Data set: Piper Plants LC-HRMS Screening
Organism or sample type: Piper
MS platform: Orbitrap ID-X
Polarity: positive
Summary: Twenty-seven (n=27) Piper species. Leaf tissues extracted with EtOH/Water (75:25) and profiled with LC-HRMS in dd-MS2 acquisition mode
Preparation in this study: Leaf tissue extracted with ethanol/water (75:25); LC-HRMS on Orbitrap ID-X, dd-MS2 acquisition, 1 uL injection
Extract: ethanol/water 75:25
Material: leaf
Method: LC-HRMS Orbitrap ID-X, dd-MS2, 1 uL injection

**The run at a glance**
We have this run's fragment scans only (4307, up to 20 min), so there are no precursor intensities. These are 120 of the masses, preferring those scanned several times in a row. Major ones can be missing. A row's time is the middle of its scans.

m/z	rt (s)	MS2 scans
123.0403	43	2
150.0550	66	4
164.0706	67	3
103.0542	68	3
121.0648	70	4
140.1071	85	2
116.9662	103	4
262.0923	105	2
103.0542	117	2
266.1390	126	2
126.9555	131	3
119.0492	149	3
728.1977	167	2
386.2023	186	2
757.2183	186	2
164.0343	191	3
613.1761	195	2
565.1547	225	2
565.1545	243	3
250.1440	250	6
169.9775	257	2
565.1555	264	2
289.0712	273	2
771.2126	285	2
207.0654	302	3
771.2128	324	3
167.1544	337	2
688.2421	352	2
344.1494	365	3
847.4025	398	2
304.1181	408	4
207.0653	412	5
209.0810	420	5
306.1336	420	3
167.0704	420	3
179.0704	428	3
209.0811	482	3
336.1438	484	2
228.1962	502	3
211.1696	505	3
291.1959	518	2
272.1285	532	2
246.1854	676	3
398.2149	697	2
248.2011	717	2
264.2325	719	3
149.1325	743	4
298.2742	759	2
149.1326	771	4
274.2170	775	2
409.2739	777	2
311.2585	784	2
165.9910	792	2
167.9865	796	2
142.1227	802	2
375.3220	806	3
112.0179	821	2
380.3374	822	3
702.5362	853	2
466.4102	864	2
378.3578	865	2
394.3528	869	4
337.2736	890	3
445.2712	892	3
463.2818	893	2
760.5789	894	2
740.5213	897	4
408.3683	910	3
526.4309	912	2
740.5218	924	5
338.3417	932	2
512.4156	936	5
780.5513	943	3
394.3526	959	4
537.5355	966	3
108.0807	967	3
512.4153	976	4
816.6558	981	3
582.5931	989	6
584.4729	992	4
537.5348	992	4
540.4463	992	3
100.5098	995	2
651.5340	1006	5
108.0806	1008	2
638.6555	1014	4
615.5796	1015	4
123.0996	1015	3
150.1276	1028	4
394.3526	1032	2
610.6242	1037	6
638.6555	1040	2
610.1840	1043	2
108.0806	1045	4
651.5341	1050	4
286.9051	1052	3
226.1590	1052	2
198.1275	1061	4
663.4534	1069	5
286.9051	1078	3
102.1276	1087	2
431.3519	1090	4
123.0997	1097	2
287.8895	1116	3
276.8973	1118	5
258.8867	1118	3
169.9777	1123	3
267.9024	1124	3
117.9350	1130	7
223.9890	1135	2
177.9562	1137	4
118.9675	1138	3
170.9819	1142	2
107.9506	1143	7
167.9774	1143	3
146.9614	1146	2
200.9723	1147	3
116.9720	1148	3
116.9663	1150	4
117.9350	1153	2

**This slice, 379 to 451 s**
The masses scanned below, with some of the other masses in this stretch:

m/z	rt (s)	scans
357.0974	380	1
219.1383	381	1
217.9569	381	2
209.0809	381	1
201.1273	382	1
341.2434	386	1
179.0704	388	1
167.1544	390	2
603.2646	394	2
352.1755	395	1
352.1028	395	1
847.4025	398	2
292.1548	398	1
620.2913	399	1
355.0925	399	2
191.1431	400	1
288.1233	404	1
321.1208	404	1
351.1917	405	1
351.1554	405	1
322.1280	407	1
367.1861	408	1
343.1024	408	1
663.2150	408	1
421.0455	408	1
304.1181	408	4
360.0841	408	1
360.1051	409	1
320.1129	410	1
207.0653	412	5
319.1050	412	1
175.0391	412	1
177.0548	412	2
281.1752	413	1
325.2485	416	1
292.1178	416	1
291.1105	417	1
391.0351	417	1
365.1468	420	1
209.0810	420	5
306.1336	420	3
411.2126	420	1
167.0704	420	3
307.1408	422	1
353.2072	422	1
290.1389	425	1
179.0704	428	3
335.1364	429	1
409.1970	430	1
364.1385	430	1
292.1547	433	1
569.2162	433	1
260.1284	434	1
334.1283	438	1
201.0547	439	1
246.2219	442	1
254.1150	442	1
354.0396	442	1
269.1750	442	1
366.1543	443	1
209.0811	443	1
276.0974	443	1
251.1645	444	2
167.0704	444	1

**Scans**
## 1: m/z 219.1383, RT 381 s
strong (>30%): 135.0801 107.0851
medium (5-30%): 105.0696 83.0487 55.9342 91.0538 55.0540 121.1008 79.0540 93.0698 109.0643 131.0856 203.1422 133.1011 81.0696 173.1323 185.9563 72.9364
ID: Composition C14H19O2+; not identified further.
Peak assignments: 173.1323 = C13H17+; 135.0801 = C9H11O+; 133.1011 = C10H13+; 131.0856 = C10H11+; 121.1008 = C9H13+; 109.0643 = C7H9O+; 107.0851 = C8H11+; 105.0696 = C8H9+; 93.0698 = C7H9+; 91.0538 = C7H7+; 83.0487 = C5H7O+; 81.0696 = C6H9+; 79.0540 = C6H7+; 55.0540 = C4H7+

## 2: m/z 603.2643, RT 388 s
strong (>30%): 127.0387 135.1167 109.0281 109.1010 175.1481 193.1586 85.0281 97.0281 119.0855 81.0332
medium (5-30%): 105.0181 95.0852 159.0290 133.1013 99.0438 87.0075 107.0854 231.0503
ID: Composition C28H43O14+; not identified further.
Peak assignments: 231.0503 = C9H11O7+; 193.1586 = C13H21O+; 175.1481 = C13H19+; 159.0290 = C6H7O5+; 135.1167 = C10H15+; 133.1013 = C10H13+; 127.0387 = C6H7O3+; 119.0855 = C9H11+; 109.1010 = C8H13+; 109.0281 = C6H5O2+; 107.0854 = C8H11+; 105.0181 = C3H5O4+; 99.0438 = C5H7O2+; 97.0281 = C5H5O2+; 95.0852 = C7H11+; 87.0075 = C3H3O3+; 85.0281 = C4H5O2+; 81.0332 = C5H5O+

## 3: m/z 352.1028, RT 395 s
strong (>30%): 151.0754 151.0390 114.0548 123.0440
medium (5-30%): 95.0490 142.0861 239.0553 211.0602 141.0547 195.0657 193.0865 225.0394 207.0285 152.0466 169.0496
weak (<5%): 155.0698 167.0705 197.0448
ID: Composition C16H18NO8+; not identified further.
Peak assignments: 239.0553 = C11H11O6+; 225.0394 = C10H9O6+; 211.0602 = C10H11O5+; 207.0285 = C10H7O5+; 197.0448 = C9H9O5+; 195.0657 = C10H11O4+; 193.0865 = C11H13O3+; 169.0496 = C8H9O4+; 167.0705 = C9H11O3+; 155.0698 = C8H11O3+; 151.0754 = C9H11O2+; 151.0390 = C8H7O3+; 142.0861 = C7H12NO2+; 141.0547 = C7H9O3+; 123.0440 = C7H7O2+; 114.0548 = C5H8NO2+; 95.0490 = C6H7O+

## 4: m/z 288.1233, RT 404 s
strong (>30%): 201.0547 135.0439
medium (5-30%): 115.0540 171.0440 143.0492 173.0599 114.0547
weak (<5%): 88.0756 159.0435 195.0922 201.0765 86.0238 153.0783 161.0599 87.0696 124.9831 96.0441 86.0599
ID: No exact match. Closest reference: Piperine, O=C(C=CC=Cc1ccc2c(c1)OCO2)N1CCCCC1 ([M+H]+ 286.1438), shifted by +1.9793 (+O -CH2). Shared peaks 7, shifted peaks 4. That gives C16H17NO4 ([M+H]+).
Peak assignments: 201.0547 = C12H9O3+; 173.0599 = C11H9O2+; 171.0440 = C11H7O2+; 159.0435 = C10H7O2+; 143.0492 = C10H7O+; 135.0439 = C8H7O2+; 115.0540 = C9H7+; 114.0547 = C5H8NO2+; 88.0756 = C4H10NO+; 86.0599 = C4H8NO+

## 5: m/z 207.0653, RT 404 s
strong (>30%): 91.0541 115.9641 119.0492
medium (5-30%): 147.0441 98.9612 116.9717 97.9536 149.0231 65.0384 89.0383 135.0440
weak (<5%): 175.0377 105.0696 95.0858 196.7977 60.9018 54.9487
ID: Composition C11H11O4+; not identified further.
Peak assignments: 175.0377 = C10H7O3+; 149.0231 = C8H5O3+; 147.0441 = C9H7O2+; 135.0440 = C8H7O2+; 119.0492 = C8H7O+; 105.0696 = C8H9+; 91.0541 = C7H7+; 89.0383 = C7H5+; 65.0384 = C5H5+

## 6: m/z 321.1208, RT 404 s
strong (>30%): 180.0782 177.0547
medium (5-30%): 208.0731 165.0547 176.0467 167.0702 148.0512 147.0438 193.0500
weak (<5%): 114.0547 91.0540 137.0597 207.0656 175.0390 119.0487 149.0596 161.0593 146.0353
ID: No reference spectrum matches. Candidate ion formulas, none certain: C17H18N2NaO3+, score 0.10. By mass alone: 167.0702 C9H11O3+.

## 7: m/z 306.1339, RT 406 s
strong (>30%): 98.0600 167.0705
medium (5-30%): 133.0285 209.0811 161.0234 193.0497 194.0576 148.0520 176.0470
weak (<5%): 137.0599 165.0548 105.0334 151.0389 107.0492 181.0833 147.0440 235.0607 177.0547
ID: C16H20NO5+; most likely C16H19NO5 as [M+H]+. No structure assigned.
Ranked candidates for C16H19NO5 [M+H]+: COc1cc(CCC(=O)N2CCC=CC2=O)cc(O)c1OC (in silico) (0.16); none of these (0.84)
Peak assignments: 209.0811 = C11H13O4+; 193.0497 = C10H9O4+; 167.0705 = C9H11O3+; 161.0234 = C9H5O3+; 137.0599 = C8H9O2+; 133.0285 = C8H5O2+; 98.0600 = C5H8NO+

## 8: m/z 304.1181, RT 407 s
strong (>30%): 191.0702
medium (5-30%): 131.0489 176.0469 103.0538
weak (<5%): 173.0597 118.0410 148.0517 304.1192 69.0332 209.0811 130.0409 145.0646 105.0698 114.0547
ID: Composition C16H18NO5+; not identified further.
Peak assignments: 304.1192 = C16H18NO5+ (precursor); 191.0702 = C11H11O3+; 176.0469 = C10H8O3+•; 173.0597 = C11H9O2+; 131.0489 = C9H7O+; 103.0538 = C8H7+

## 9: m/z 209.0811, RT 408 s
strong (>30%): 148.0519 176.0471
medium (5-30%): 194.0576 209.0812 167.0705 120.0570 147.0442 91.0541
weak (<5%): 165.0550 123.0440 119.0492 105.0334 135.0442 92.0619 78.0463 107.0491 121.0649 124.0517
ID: Composition C11H13O4+; not identified further. Class: Indanes.
Peak assignments: 209.0812 = C11H13O4+ (precursor); 194.0576 = C10H10O4+•; 176.0471 = C10H8O3+•; 167.0705 = C9H11O3+; 148.0519 = C9H8O2+•; 147.0442 = C9H7O2+; 120.0570 = C8H8O+•; 91.0541 = C7H7+

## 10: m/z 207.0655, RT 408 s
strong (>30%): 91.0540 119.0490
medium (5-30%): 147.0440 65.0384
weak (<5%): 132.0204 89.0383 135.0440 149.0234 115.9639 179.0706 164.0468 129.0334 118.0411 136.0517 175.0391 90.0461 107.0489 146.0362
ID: Composition C11H11O4+; not identified further. Class: Cinnamic acids and derivatives.
Peak assignments: 147.0440 = C9H7O2+; 119.0490 = C8H7O+; 91.0540 = C7H7+; 65.0384 = C5H5+

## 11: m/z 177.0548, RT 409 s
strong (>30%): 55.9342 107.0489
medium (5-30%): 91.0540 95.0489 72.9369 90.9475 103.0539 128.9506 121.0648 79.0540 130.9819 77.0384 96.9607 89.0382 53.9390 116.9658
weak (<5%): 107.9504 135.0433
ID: Composition C10H9O3+; not identified further. Some main peaks are unassigned, so the spectrum may be mixed.

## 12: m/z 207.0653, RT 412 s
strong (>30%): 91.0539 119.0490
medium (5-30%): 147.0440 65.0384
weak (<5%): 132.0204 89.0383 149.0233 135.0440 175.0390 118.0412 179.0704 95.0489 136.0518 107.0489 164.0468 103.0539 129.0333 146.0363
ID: Composition C11H11O4+; not identified further. Class: Cinnamic acids and derivatives.
Peak assignments: 147.0440 = C9H7O2+; 119.0490 = C8H7O+; 91.0539 = C7H7+; 89.0383 = C7H5+; 65.0384 = C5H5+

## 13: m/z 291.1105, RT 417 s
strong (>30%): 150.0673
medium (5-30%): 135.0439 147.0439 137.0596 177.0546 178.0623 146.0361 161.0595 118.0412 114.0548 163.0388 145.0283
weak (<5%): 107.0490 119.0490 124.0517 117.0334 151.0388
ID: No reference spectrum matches. Candidate ion formulas, none certain: C11H20N2O5P+, score 0.75. The first would be C11H19N2O5P as [M+H]+. Assuming C11H20N2O5P+: assigned product ions: 178.0623 C6H13NO3P+, 161.0595 C10H9O2+, 147.0439 C9H7O2+, 145.0283 C9H5O2+, 137.0596 C8H9O2+, 135.0439 C8H7O2+, 114.0548 C5H8NO2+, 107.0490 C7H7O+.

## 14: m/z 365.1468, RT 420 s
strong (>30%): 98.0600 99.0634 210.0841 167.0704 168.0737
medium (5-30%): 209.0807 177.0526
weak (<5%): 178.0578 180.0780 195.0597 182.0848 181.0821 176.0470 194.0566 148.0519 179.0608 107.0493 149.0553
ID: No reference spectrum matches. No confident formula. By mass alone: 167.0704 C9H11O3+, 98.0600 C5H8NO+.

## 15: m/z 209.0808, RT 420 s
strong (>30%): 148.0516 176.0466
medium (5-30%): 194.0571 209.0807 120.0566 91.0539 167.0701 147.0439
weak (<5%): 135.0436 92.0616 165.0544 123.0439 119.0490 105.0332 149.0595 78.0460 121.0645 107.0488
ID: Composition C11H13O4+; not identified further. Class: Indanes.
Peak assignments: 209.0807 = C11H13O4+ (precursor); 194.0571 = C10H10O4+•; 176.0466 = C10H8O3+•; 167.0701 = C9H11O3+; 148.0516 = C9H8O2+•; 147.0439 = C9H7O2+; 120.0566 = C8H8O+•; 91.0539 = C7H7+

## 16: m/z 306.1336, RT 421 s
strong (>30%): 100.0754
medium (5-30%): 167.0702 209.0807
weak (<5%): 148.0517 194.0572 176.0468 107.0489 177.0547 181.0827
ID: Ion formula probably C16H20NO5+.
Ranked candidates for C16H19NO5 [M+H]+: COc1cc(CCC(=O)N2CCC=CC2=O)cc(O)c1OC (in silico) (0.12); COc1cc(CCC(=O)N2CCC=CC2=O)cc(OC)c1O (in silico) (0.04); none of these (0.84)
Peak assignments: 209.0807 = C11H13O4+; 167.0702 = C9H11O3+; 100.0754 = C5H10NO+

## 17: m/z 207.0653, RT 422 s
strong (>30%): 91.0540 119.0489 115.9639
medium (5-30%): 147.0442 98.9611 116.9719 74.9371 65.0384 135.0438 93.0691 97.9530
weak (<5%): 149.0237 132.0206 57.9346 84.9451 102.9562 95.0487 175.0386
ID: Composition C11H11O4+; not identified further.
Peak assignments: 149.0237 = C8H5O3+; 147.0442 = C9H7O2+; 135.0438 = C8H7O2+; 119.0489 = C8H7O+; 93.0691 = C7H9+; 91.0540 = C7H7+; 65.0384 = C5H5+

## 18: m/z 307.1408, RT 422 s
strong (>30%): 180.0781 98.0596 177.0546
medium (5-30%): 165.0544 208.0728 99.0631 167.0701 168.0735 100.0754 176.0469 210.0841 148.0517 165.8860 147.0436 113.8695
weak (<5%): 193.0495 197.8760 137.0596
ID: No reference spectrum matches. Candidate ion formulas, none certain: C14H19N4O4+, score 0.09. By mass alone: 100.0754 C5H10NO+, 98.0596 C5H8NO+.

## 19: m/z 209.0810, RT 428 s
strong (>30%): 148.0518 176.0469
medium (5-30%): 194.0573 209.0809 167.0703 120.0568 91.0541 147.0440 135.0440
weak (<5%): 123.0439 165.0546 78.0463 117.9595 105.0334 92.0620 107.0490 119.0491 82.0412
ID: Composition C11H13O4+; not identified further. Class: Indanes.
Peak assignments: 209.0809 = C11H13O4+ (precursor); 194.0573 = C10H10O4+•; 176.0469 = C10H8O3+•; 167.0703 = C9H11O3+; 148.0518 = C9H8O2+•; 147.0440 = C9H7O2+; 135.0440 = C8H7O2+; 120.0568 = C8H8O+•; 91.0541 = C7H7+

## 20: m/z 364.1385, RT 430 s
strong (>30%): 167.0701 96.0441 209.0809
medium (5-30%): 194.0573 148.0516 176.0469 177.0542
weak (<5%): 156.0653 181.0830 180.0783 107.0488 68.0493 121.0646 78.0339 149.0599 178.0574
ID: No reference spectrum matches. Candidate ion formulas, none certain: C18H22NO7+, score 0.87. Assuming C18H22NO7+: assigned ions: 209.0809 C11H13O4+, 177.0542 C10H9O3+, 167.0701 C9H11O3+.

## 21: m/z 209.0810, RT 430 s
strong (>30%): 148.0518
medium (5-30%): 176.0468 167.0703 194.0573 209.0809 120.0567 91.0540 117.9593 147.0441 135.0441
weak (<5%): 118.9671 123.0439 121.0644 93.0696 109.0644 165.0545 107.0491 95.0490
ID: Composition C11H13O4+; not identified further. Class: Indanes.
Peak assignments: 209.0809 = C11H13O4+ (precursor); 194.0573 = C10H10O4+•; 176.0468 = C10H8O3+•; 167.0703 = C9H11O3+; 148.0518 = C9H8O2+•; 147.0441 = C9H7O2+; 135.0441 = C8H7O2+; 120.0567 = C8H8O+•; 91.0540 = C7H7+

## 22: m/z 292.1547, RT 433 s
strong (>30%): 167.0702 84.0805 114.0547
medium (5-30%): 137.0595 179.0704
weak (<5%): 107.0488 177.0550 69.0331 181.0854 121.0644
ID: Ion formula probably C16H22NO4+.
Peak assignments: 179.0704 = C10H11O3+; 167.0702 = C9H11O3+; 137.0595 = C8H9O2+; 114.0547 = C5H8NO2+; 84.0805 = C5H10N+

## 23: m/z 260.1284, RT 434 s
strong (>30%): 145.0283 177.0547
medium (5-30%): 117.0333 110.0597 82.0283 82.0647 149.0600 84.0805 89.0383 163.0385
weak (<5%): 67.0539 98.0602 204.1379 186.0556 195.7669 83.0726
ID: C15H18NO3+; most likely C15H17NO3 as [M+H]+. No structure assigned. Class: Cinnamic acids and derivatives.
Peak assignments: 177.0547 = C10H9O3+; 163.0385 = C9H7O3+; 149.0600 = C9H9O2+; 145.0283 = C9H5O2+; 117.0333 = C8H5O+; 110.0597 = C6H8NO+; 89.0383 = C7H5+; 84.0805 = C5H10N+; 82.0647 = C5H8N+; 82.0283 = C4H4NO+; 67.0539 = C5H7+

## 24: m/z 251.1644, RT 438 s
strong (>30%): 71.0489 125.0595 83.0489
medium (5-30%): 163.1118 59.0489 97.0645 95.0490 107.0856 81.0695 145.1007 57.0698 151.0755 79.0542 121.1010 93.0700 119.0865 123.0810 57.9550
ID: C15H23O3+; most likely C15H22O3 as [M+H]+. No structure assigned.
Peak assignments: 163.1118 = C11H15O+; 151.0755 = C9H11O2+; 145.1007 = C11H13+; 125.0595 = C7H9O2+; 123.0810 = C8H11O+; 121.1010 = C9H13+; 107.0856 = C8H11+; 97.0645 = C6H9O+; 95.0490 = C6H7O+; 93.0700 = C7H9+; 83.0489 = C5H7O+; 81.0695 = C6H9+; 79.0542 = C6H7+; 71.0489 = C4H7O+; 59.0489 = C3H7O+; 57.0698 = C4H9+

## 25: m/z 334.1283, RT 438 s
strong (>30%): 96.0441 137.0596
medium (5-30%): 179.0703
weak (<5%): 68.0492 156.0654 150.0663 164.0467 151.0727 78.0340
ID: Composition C17H20NO6+; not identified further.
Peak assignments: 179.0703 = C10H11O3+; 137.0596 = C8H9O2+; 96.0441 = C5H6NO+

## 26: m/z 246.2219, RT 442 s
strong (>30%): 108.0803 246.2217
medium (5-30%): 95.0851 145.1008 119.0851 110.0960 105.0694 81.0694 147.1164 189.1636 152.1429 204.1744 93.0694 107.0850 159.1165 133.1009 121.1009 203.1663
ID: Composition C17H28N+; not identified further.
Peak assignments: 246.2217 = C17H28N+ (precursor); 204.1744 = C14H22N+; 203.1663 = C14H21N+•; 189.1636 = C14H21+; 159.1165 = C12H15+; 152.1429 = C10H18N+; 147.1164 = C11H15+; 145.1008 = C11H13+; 133.1009 = C10H13+; 121.1009 = C9H13+; 119.0851 = C9H11+; 110.0960 = C7H12N+; 108.0803 = C7H10N+; 107.0850 = C8H11+; 105.0694 = C8H9+; 95.0851 = C7H11+; 93.0694 = C7H9+; 81.0694 = C6H9+

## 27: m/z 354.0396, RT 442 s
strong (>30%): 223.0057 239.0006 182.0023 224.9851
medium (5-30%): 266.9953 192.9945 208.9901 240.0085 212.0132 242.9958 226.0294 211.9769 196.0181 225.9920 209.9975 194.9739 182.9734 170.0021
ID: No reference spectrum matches. Candidate ion formulas, none certain: C13H12N3O7S+, score 0.34.

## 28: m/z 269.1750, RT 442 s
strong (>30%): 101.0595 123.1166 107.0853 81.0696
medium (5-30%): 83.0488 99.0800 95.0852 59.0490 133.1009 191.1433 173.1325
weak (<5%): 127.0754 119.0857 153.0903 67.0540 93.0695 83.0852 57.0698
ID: Composition C15H25O4+; not identified further.
Peak assignments: 191.1433 = C13H19O+; 173.1325 = C13H17+; 153.0903 = C9H13O2+; 133.1009 = C10H13+; 127.0754 = C7H11O2+; 123.1166 = C9H15+; 119.0857 = C9H11+; 107.0853 = C8H11+; 101.0595 = C5H9O2+; 99.0800 = C6H11O+; 95.0852 = C7H11+; 83.0488 = C5H7O+; 81.0696 = C6H9+; 59.0490 = C3H7O+

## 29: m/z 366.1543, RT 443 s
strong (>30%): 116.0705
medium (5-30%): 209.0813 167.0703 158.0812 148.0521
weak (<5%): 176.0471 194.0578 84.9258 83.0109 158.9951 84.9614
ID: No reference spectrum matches. No confident formula. By mass alone: 167.0703 C9H11O3+, 158.0812 C7H12NO3+, 116.0705 C5H10NO2+.

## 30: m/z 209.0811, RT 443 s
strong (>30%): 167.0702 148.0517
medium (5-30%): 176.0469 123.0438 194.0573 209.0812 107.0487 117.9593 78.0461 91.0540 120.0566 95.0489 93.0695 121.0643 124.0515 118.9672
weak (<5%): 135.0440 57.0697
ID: Composition C11H13O4+; not identified further. Class: Indanes.
Peak assignments: 209.0812 = C11H13O4+ (precursor); 194.0573 = C10H10O4+•; 176.0469 = C10H8O3+•; 167.0702 = C9H11O3+; 148.0517 = C9H8O2+•; 135.0440 = C8H7O2+; 123.0438 = C7H7O2+; 121.0643 = C8H9O+; 107.0487 = C7H7O+; 95.0489 = C6H7O+; 93.0695 = C7H9+; 91.0540 = C7H7+; 78.0461 = C6H6+•; 57.0697 = C4H9+

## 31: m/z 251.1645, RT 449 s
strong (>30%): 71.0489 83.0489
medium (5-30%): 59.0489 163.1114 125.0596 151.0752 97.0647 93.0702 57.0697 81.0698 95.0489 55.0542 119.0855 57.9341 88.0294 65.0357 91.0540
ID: Ion formula probably C15H23O3+. Another ion of the same compound would help confirm this.
Peak assignments: 163.1114 = C11H15O+; 151.0752 = C9H11O2+; 125.0596 = C7H9O2+; 119.0855 = C9H11+; 97.0647 = C6H9O+; 95.0489 = C6H7O+; 93.0702 = C7H9+; 91.0540 = C7H7+; 83.0489 = C5H7O+; 81.0698 = C6H9+; 71.0489 = C4H7O+; 59.0489 = C3H7O+; 57.0697 = C4H9+; 55.0542 = C4H7+

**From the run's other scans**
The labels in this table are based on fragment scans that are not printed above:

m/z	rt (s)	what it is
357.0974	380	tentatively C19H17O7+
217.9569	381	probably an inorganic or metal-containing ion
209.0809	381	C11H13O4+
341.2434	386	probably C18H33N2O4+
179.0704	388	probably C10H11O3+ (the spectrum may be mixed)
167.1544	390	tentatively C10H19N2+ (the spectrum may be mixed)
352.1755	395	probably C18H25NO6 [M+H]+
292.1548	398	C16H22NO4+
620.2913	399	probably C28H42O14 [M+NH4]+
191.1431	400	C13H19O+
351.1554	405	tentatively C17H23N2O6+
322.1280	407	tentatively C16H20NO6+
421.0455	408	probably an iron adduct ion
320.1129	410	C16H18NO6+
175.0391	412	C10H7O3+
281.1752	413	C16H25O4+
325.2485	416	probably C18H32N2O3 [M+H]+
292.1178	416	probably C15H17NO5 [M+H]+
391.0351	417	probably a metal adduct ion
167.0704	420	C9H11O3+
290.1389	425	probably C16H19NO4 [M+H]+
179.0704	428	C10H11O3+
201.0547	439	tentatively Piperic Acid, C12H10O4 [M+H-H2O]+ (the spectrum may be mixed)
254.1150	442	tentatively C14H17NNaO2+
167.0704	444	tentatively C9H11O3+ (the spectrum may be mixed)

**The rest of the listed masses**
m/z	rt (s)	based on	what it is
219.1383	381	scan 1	C14H19O2+
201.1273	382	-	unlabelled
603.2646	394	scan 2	C28H43O14+
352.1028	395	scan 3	C16H18NO8+
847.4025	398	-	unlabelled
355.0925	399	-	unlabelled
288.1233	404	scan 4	probably C16H17NO4 [M+H]+
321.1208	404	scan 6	unlabelled
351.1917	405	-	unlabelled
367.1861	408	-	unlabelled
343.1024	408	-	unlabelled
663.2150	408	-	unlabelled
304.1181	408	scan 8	C16H18NO5+
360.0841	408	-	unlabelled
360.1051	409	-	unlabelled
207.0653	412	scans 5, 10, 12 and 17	C11H11O4+
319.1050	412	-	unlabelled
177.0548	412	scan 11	probably C10H9O3+ (the spectrum may be mixed)
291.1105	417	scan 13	unlabelled
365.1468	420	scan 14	unlabelled
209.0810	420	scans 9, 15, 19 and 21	C11H13O4+
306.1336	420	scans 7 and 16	probably C16H19NO5 [M+H]+
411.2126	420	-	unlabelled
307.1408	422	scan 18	unlabelled
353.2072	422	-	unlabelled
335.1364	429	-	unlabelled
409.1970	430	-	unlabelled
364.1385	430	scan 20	unlabelled
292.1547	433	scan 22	tentatively C16H22NO4+
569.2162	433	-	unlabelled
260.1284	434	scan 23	probably C15H17NO3 [M+H]+
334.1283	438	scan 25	C17H20NO6+
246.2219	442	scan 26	C17H28N+
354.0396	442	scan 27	unlabelled
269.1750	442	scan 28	C15H25O4+
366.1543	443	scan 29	unlabelled
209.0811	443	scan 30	C11H13O4+
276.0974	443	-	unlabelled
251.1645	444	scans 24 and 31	probably C15H22O3 [M+H]+